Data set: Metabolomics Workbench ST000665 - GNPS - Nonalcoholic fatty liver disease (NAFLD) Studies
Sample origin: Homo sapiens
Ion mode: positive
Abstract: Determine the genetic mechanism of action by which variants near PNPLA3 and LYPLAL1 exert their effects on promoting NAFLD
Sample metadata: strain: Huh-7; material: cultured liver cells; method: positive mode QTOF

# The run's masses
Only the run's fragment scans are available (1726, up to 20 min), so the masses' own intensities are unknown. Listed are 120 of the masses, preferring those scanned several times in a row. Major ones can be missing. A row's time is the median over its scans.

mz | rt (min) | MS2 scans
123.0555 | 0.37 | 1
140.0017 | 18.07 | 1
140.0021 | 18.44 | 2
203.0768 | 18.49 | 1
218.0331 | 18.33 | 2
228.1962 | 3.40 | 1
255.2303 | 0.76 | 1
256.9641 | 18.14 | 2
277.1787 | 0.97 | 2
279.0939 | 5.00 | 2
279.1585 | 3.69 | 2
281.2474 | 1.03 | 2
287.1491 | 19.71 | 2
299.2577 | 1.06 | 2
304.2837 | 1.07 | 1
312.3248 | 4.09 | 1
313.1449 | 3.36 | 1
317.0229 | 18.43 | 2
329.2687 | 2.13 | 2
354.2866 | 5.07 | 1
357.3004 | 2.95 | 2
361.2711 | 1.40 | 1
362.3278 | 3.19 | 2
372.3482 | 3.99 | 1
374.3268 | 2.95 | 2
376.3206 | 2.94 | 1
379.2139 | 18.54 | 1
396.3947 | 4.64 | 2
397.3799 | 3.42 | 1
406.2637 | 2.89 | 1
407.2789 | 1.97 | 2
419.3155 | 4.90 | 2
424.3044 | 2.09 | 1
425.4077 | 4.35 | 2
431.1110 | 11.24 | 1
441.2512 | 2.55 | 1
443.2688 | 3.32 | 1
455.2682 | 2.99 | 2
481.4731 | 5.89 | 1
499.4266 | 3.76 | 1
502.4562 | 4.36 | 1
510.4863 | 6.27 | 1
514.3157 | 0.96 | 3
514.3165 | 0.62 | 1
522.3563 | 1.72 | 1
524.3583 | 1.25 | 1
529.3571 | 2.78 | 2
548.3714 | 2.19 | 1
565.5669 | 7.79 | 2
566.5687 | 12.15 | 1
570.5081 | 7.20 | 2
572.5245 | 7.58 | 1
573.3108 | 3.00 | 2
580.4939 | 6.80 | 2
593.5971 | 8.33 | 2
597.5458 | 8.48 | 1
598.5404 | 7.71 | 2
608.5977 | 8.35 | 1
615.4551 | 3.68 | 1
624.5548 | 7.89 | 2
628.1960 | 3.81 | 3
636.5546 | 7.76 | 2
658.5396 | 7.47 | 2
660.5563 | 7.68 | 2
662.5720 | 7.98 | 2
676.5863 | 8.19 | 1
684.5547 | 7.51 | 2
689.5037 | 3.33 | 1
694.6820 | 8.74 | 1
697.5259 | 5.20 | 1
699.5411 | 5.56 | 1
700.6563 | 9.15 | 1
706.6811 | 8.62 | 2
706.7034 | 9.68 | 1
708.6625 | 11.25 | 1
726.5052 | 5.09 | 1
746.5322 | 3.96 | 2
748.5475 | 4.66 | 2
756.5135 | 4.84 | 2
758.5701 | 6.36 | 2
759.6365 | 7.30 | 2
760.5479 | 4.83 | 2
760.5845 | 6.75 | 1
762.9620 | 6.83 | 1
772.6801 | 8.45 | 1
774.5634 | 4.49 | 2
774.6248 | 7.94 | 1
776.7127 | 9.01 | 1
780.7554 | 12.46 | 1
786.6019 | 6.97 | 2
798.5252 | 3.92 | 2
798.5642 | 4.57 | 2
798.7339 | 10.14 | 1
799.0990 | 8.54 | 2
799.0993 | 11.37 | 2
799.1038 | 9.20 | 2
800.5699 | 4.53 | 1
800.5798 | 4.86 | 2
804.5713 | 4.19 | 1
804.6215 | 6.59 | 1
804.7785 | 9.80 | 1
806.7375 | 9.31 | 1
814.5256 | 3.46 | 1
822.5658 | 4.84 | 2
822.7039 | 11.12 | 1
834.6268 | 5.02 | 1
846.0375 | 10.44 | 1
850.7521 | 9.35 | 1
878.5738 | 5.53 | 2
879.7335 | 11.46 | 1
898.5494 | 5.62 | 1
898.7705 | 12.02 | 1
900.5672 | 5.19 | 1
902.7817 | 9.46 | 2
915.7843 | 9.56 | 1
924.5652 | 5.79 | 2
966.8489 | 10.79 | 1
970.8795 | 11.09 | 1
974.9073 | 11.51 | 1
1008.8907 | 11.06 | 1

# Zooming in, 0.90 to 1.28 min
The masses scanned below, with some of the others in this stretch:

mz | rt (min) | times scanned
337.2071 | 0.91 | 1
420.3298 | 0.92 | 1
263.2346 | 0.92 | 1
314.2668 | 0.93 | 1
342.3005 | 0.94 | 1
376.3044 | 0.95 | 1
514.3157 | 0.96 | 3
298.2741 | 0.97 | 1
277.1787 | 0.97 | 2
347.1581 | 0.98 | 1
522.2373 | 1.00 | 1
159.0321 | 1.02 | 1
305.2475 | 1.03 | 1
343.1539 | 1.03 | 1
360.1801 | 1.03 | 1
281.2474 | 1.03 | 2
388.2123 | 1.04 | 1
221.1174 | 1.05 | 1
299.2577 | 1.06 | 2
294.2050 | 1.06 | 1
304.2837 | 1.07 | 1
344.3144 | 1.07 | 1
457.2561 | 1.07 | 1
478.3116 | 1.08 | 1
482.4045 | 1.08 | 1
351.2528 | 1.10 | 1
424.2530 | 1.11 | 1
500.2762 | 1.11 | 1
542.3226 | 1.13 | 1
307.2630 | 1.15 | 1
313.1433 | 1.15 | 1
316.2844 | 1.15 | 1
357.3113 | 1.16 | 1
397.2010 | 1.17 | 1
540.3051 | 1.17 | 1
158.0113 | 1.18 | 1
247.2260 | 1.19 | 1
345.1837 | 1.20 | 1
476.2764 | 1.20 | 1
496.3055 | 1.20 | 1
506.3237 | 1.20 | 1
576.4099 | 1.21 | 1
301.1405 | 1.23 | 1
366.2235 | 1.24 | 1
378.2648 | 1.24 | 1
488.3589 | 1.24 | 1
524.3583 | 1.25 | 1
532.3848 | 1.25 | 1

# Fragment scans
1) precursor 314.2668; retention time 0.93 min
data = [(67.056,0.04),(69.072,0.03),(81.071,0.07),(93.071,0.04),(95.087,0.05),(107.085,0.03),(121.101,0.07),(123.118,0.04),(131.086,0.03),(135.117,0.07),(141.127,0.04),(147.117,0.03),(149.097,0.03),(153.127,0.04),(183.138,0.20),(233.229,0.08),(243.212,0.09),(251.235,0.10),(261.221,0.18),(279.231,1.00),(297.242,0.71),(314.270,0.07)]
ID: Likely formula C18H32O3 ([M+NH4]+, ion C18H36NO3+). Confidence 0.82.
Peak formulas, by exact mass: 121.101 C9H13+; 135.117 C10H15+; 153.127 C10H17O+; 183.138 C11H19O2+; 243.212 C18H27+; 261.221 C18H29O+; 279.231 C18H31O2+; 297.242 C18H33O3+; 314.270 C18H36NO3+ precursor

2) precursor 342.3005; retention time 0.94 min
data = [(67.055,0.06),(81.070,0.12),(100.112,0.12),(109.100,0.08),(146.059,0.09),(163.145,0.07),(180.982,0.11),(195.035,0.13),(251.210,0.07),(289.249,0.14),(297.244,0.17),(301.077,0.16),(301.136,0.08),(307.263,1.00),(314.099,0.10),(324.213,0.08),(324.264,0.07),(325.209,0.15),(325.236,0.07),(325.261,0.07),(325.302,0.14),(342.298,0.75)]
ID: The ion is C20H40NO3+. Confidence 0.91.
Peak formulas, by exact mass: 67.055 C5H7+; 81.070 C6H9+; 100.112 C6H14N+; 297.244 C18H33O3+; 307.263 C20H35O2+; 342.298 C20H40NO3+ precursor

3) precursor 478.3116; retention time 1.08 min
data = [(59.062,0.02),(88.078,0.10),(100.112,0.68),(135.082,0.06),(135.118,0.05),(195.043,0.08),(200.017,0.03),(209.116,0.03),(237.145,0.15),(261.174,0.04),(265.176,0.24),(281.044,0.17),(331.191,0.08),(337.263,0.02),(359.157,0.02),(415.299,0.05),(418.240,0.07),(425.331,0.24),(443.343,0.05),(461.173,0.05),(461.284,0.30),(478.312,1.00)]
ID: Formula candidates: C22H44N3O8+, score 0.51. Under C22H44N3O8+: fragments: 461.284 C22H41N2O8+, 331.191 C20H27O4+, 265.176 C11H25N2O5+, 237.145 C9H21N2O5+, 135.118 C10H15+, 135.082 C9H11O+, 100.112 C6H14N+.

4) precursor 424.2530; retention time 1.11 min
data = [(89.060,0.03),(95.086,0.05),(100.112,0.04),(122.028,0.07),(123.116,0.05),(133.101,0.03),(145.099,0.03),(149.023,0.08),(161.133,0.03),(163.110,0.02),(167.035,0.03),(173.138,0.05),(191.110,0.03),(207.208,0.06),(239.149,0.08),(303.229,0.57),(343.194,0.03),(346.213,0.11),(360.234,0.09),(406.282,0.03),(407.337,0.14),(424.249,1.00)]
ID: Fragments with one fitting formula: 161.133 C12H17+, 100.112 C6H14N+, 95.086 C7H11+, 89.060 C4H9O2+.

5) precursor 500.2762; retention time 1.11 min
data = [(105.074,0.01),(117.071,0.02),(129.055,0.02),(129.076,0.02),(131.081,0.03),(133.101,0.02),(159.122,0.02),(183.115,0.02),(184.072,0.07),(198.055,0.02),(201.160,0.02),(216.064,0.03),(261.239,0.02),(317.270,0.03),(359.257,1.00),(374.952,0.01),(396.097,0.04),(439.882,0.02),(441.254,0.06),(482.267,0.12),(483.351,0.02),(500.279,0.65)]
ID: The ion is C25H43NO7P+. Confidence 0.96.
Peak formulas, by exact mass: 359.257 C23H35O3+; 482.267 C25H41NO6P+; 500.279 C25H43NO7P+ precursor

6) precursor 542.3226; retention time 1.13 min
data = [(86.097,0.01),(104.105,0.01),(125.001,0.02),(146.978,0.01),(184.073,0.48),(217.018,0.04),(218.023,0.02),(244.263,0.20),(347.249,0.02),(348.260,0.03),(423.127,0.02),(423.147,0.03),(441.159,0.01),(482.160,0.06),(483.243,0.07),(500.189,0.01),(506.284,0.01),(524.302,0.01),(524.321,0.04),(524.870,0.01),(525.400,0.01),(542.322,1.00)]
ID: Likely formula C28H48NO7P ([M+H]+, ion C28H49NO7P+). Confidence 0.90.
Peak formulas, by exact mass: 184.073 C5H15NO4P+; 244.263 C15H34NO+; 542.322 C28H49NO7P+ precursor

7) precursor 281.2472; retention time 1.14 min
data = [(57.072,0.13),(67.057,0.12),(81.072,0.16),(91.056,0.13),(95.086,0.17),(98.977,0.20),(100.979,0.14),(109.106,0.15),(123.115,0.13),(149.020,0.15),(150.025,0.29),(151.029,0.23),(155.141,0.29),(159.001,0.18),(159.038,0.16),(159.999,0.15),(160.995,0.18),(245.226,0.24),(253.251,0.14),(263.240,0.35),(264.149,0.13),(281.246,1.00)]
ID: The ion is C18H33O2+. Much of the strong signal is not assigned to this ion.

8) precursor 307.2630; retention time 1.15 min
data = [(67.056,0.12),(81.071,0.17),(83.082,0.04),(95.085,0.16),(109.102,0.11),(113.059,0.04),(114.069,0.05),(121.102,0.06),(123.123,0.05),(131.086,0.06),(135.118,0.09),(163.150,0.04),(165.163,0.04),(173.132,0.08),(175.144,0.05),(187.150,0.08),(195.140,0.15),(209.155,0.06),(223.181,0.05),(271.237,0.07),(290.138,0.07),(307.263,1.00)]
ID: The ion is C20H35O2+. A better scan would help confirm this.

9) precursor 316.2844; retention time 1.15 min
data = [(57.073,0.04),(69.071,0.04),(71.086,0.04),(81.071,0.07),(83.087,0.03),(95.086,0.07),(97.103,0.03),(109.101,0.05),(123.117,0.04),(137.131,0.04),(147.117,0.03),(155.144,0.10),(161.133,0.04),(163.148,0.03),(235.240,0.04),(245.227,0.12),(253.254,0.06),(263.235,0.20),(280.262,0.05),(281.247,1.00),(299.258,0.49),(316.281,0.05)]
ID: Likely formula C18H34O3 ([M+NH4]+, ion C18H38NO3+). Confidence 0.98.
Possible structures for C18H34O3 [M+NH4]+ (probability): 10-Oxooctadecanoic acid, CCCCCCCCC(=O)CCCCCCCCC(=O)O, p=0.19; FA 18:1+1O, CCCCCCCCC1OC1CCCCCCCC(=O)O, p=0.13; 9-Oxooctadecanoic acid, CCCCCCCCCC(=O)CCCCCCCC(=O)O, p=0.10; 8-oxo-octadecanoic acid, CCCCCCCCCCC(=O)CCCCCCC(=O)O, p=0.03; 12-Oxooctadecanoic acid, CCCCCCC(=O)CCCCCCCCCCC(=O)O, p=0.03; other, p=0.52
Peak formulas, by exact mass: 71.086 C5H11+; 95.086 C7H11+; 109.101 C8H13+; 155.144 C10H19O+; 245.227 C18H29+; 253.254 C17H33O+; 281.247 C18H33O2+; 299.258 C18H35O3+

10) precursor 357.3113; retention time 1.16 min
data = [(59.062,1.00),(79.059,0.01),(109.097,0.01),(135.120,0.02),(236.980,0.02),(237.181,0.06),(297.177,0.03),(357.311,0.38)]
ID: The ion is C20H41N2O3+. Another ion of the same compound would help confirm this. Much of the strong signal is not assigned to this ion.

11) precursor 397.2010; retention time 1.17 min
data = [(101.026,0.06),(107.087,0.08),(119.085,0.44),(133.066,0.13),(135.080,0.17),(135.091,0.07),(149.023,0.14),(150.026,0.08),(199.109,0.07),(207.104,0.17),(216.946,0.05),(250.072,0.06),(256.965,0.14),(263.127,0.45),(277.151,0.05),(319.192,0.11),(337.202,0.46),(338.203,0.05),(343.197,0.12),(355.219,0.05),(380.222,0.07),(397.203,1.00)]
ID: Ion formula probably C24H29O5+. The call may need more than this one scan.

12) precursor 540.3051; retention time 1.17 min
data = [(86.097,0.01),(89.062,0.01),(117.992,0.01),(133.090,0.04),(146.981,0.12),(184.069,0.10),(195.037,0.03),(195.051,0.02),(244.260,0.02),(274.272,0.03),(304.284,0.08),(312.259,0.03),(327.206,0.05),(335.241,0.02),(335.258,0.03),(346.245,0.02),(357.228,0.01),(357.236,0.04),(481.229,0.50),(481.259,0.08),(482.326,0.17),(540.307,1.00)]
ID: Ion formula probably C26H48NNaO7P+.

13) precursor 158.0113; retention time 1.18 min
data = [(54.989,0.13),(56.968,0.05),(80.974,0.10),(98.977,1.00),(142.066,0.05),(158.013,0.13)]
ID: Likely inorganic or metal-containing ion. Confidence 0.80.

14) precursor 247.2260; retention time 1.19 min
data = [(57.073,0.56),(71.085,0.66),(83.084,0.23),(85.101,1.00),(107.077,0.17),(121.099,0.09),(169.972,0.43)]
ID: Ion formula probably C14H31O3+. Confidence 0.73.
Peak formulas, by exact mass: 71.085 C5H11+; 85.101 C6H13+

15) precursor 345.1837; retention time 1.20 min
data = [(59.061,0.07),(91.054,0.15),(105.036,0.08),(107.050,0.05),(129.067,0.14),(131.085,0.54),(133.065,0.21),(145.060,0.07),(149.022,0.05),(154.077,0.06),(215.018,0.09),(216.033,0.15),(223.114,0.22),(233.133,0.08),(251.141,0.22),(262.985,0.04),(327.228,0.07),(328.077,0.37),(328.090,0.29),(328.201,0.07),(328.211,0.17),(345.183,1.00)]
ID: Fragments with one fitting formula: 145.060 C5H9N2O3+, 107.050 C7H7O+, 59.061 C2H7N2+.

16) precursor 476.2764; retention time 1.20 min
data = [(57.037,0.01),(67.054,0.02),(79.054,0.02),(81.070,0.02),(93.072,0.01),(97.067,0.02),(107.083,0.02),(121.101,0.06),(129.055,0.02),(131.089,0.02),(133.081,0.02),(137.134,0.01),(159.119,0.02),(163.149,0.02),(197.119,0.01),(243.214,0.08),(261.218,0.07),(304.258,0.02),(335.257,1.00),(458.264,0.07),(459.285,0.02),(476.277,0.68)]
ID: Level 3: LPE 18:3 | C23H42NO7P | [M+H]+.
Peak formulas, by exact mass: 121.101 C9H13+; 335.257 C21H35O3+; 476.277 C23H43NO7P+ precursor

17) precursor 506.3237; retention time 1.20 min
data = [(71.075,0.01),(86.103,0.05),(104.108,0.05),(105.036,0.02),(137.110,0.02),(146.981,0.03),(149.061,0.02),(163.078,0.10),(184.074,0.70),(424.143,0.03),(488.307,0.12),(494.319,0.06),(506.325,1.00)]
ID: Likely the lipid LPC 17:2 (C25H48NO7P, [M+H]+). Confidence 0.71.
Peak formulas, by exact mass: 104.108 C5H14NO+; 184.074 C5H15NO4P+; 506.325 C25H49NO7P+ precursor

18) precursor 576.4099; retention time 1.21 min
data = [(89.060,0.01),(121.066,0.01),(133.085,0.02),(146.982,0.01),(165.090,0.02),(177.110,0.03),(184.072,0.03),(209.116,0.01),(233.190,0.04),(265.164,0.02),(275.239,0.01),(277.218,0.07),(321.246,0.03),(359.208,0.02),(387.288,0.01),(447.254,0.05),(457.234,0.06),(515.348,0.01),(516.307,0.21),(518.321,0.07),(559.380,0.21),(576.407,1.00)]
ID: Ion formula probably C30H58NO9+. The call may need more than this one scan.

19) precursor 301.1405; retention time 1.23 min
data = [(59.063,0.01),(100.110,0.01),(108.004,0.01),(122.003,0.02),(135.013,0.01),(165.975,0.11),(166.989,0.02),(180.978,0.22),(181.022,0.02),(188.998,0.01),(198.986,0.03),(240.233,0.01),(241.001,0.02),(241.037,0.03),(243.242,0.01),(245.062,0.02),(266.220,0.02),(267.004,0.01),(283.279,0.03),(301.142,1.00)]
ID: Ion formula probably C16H22NaO4+.

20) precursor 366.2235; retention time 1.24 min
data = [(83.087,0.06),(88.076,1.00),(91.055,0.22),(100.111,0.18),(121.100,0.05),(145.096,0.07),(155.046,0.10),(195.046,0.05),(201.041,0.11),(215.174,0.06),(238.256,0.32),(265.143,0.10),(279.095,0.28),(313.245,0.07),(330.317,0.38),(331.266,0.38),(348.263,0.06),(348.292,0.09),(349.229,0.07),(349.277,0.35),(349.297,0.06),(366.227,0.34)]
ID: Fragments with one fitting formula: 91.055 C7H7+, 88.076 C4H10NO+. Possible markers: 91.055 (benzyl or tropylium).

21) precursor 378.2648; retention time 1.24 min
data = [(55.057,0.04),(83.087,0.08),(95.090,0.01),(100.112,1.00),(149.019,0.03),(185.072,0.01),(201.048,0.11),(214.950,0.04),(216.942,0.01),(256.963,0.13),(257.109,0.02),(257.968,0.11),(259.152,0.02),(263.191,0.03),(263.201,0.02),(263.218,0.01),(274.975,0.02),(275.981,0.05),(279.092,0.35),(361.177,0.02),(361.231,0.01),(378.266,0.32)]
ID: Fragments with one fitting formula: 100.112 C6H14N+, 83.087 C6H11+.

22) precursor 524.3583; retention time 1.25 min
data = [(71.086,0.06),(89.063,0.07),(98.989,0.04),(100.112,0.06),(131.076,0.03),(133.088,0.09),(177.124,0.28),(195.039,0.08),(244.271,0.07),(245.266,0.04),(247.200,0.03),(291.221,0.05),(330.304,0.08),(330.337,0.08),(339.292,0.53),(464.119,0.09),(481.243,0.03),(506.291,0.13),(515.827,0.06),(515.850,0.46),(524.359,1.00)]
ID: Fragments with one fitting formula: 100.112 C6H14N+, 71.086 C5H11+.

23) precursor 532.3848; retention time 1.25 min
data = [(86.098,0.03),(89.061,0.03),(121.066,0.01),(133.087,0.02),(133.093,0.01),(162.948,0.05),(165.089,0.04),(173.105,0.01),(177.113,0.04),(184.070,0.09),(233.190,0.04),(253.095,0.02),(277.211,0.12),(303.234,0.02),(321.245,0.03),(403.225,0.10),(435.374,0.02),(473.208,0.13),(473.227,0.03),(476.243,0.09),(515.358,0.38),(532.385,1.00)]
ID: Ion formula probably C28H54NO8+. A better scan would help confirm this.

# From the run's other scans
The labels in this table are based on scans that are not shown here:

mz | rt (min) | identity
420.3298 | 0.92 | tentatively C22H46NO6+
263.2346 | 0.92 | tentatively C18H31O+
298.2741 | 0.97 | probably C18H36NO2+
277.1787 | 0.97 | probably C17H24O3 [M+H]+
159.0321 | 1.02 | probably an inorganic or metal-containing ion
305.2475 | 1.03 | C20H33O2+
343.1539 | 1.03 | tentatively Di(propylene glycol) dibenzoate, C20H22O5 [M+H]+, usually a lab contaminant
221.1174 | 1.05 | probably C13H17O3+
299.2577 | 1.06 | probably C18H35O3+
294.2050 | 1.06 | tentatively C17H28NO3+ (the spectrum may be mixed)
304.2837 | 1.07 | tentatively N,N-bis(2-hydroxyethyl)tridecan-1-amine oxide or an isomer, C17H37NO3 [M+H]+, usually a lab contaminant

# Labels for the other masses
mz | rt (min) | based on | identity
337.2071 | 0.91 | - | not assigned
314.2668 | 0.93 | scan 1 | probably C18H32O3 [M+NH4]+
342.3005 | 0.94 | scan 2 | C20H40NO3+
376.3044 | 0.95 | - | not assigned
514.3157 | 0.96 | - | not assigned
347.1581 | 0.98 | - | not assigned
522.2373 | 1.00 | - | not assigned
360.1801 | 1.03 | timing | probably [M+NH4]+ of the molecule that gives 343.1539 (tentatively Di(propylene glycol) dibenzoate), usually a lab contaminant
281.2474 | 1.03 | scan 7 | probably C18H33O2+ (the spectrum may be mixed)
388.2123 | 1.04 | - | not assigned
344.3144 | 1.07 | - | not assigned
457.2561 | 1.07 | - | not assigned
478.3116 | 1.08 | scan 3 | not assigned
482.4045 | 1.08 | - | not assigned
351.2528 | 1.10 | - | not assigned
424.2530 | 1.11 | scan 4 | not assigned
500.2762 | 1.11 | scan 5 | C25H43NO7P+
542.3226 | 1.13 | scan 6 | probably C28H48NO7P [M+H]+
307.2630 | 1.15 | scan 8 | probably C20H35O2+
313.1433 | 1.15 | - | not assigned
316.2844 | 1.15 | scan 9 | probably C18H34O3 [M+NH4]+
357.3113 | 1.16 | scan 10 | probably C20H41N2O3+ (the spectrum may be mixed)
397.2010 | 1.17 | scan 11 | tentatively C24H29O5+
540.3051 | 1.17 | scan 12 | tentatively C26H48NNaO7P+
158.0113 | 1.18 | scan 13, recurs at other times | probably an inorganic or metal-containing ion (perhaps background, or a peak's tail)
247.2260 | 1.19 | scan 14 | tentatively C14H31O3+
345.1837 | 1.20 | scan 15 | not assigned
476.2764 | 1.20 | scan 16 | LPE 18:3, C23H42NO7P [M+H]+
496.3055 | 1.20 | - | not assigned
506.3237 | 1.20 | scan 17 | likely LPC 17:2, C25H48NO7P [M+H]+
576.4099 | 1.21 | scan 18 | tentatively C30H58NO9+
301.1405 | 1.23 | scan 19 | tentatively C16H22NaO4+
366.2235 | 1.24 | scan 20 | not assigned
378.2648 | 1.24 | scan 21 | not assigned
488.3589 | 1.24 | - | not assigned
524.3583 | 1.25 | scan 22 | not assigned
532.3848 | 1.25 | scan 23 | tentatively C28H54NO8+

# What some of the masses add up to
- At 1.03 min, 2 masses probably come from one molecule, tentatively Di(propylene glycol) dibenzoate (C20H22O5), usually a lab contaminant: 343.1539 [M+H]+ and 360.1801 [M+NH4]+.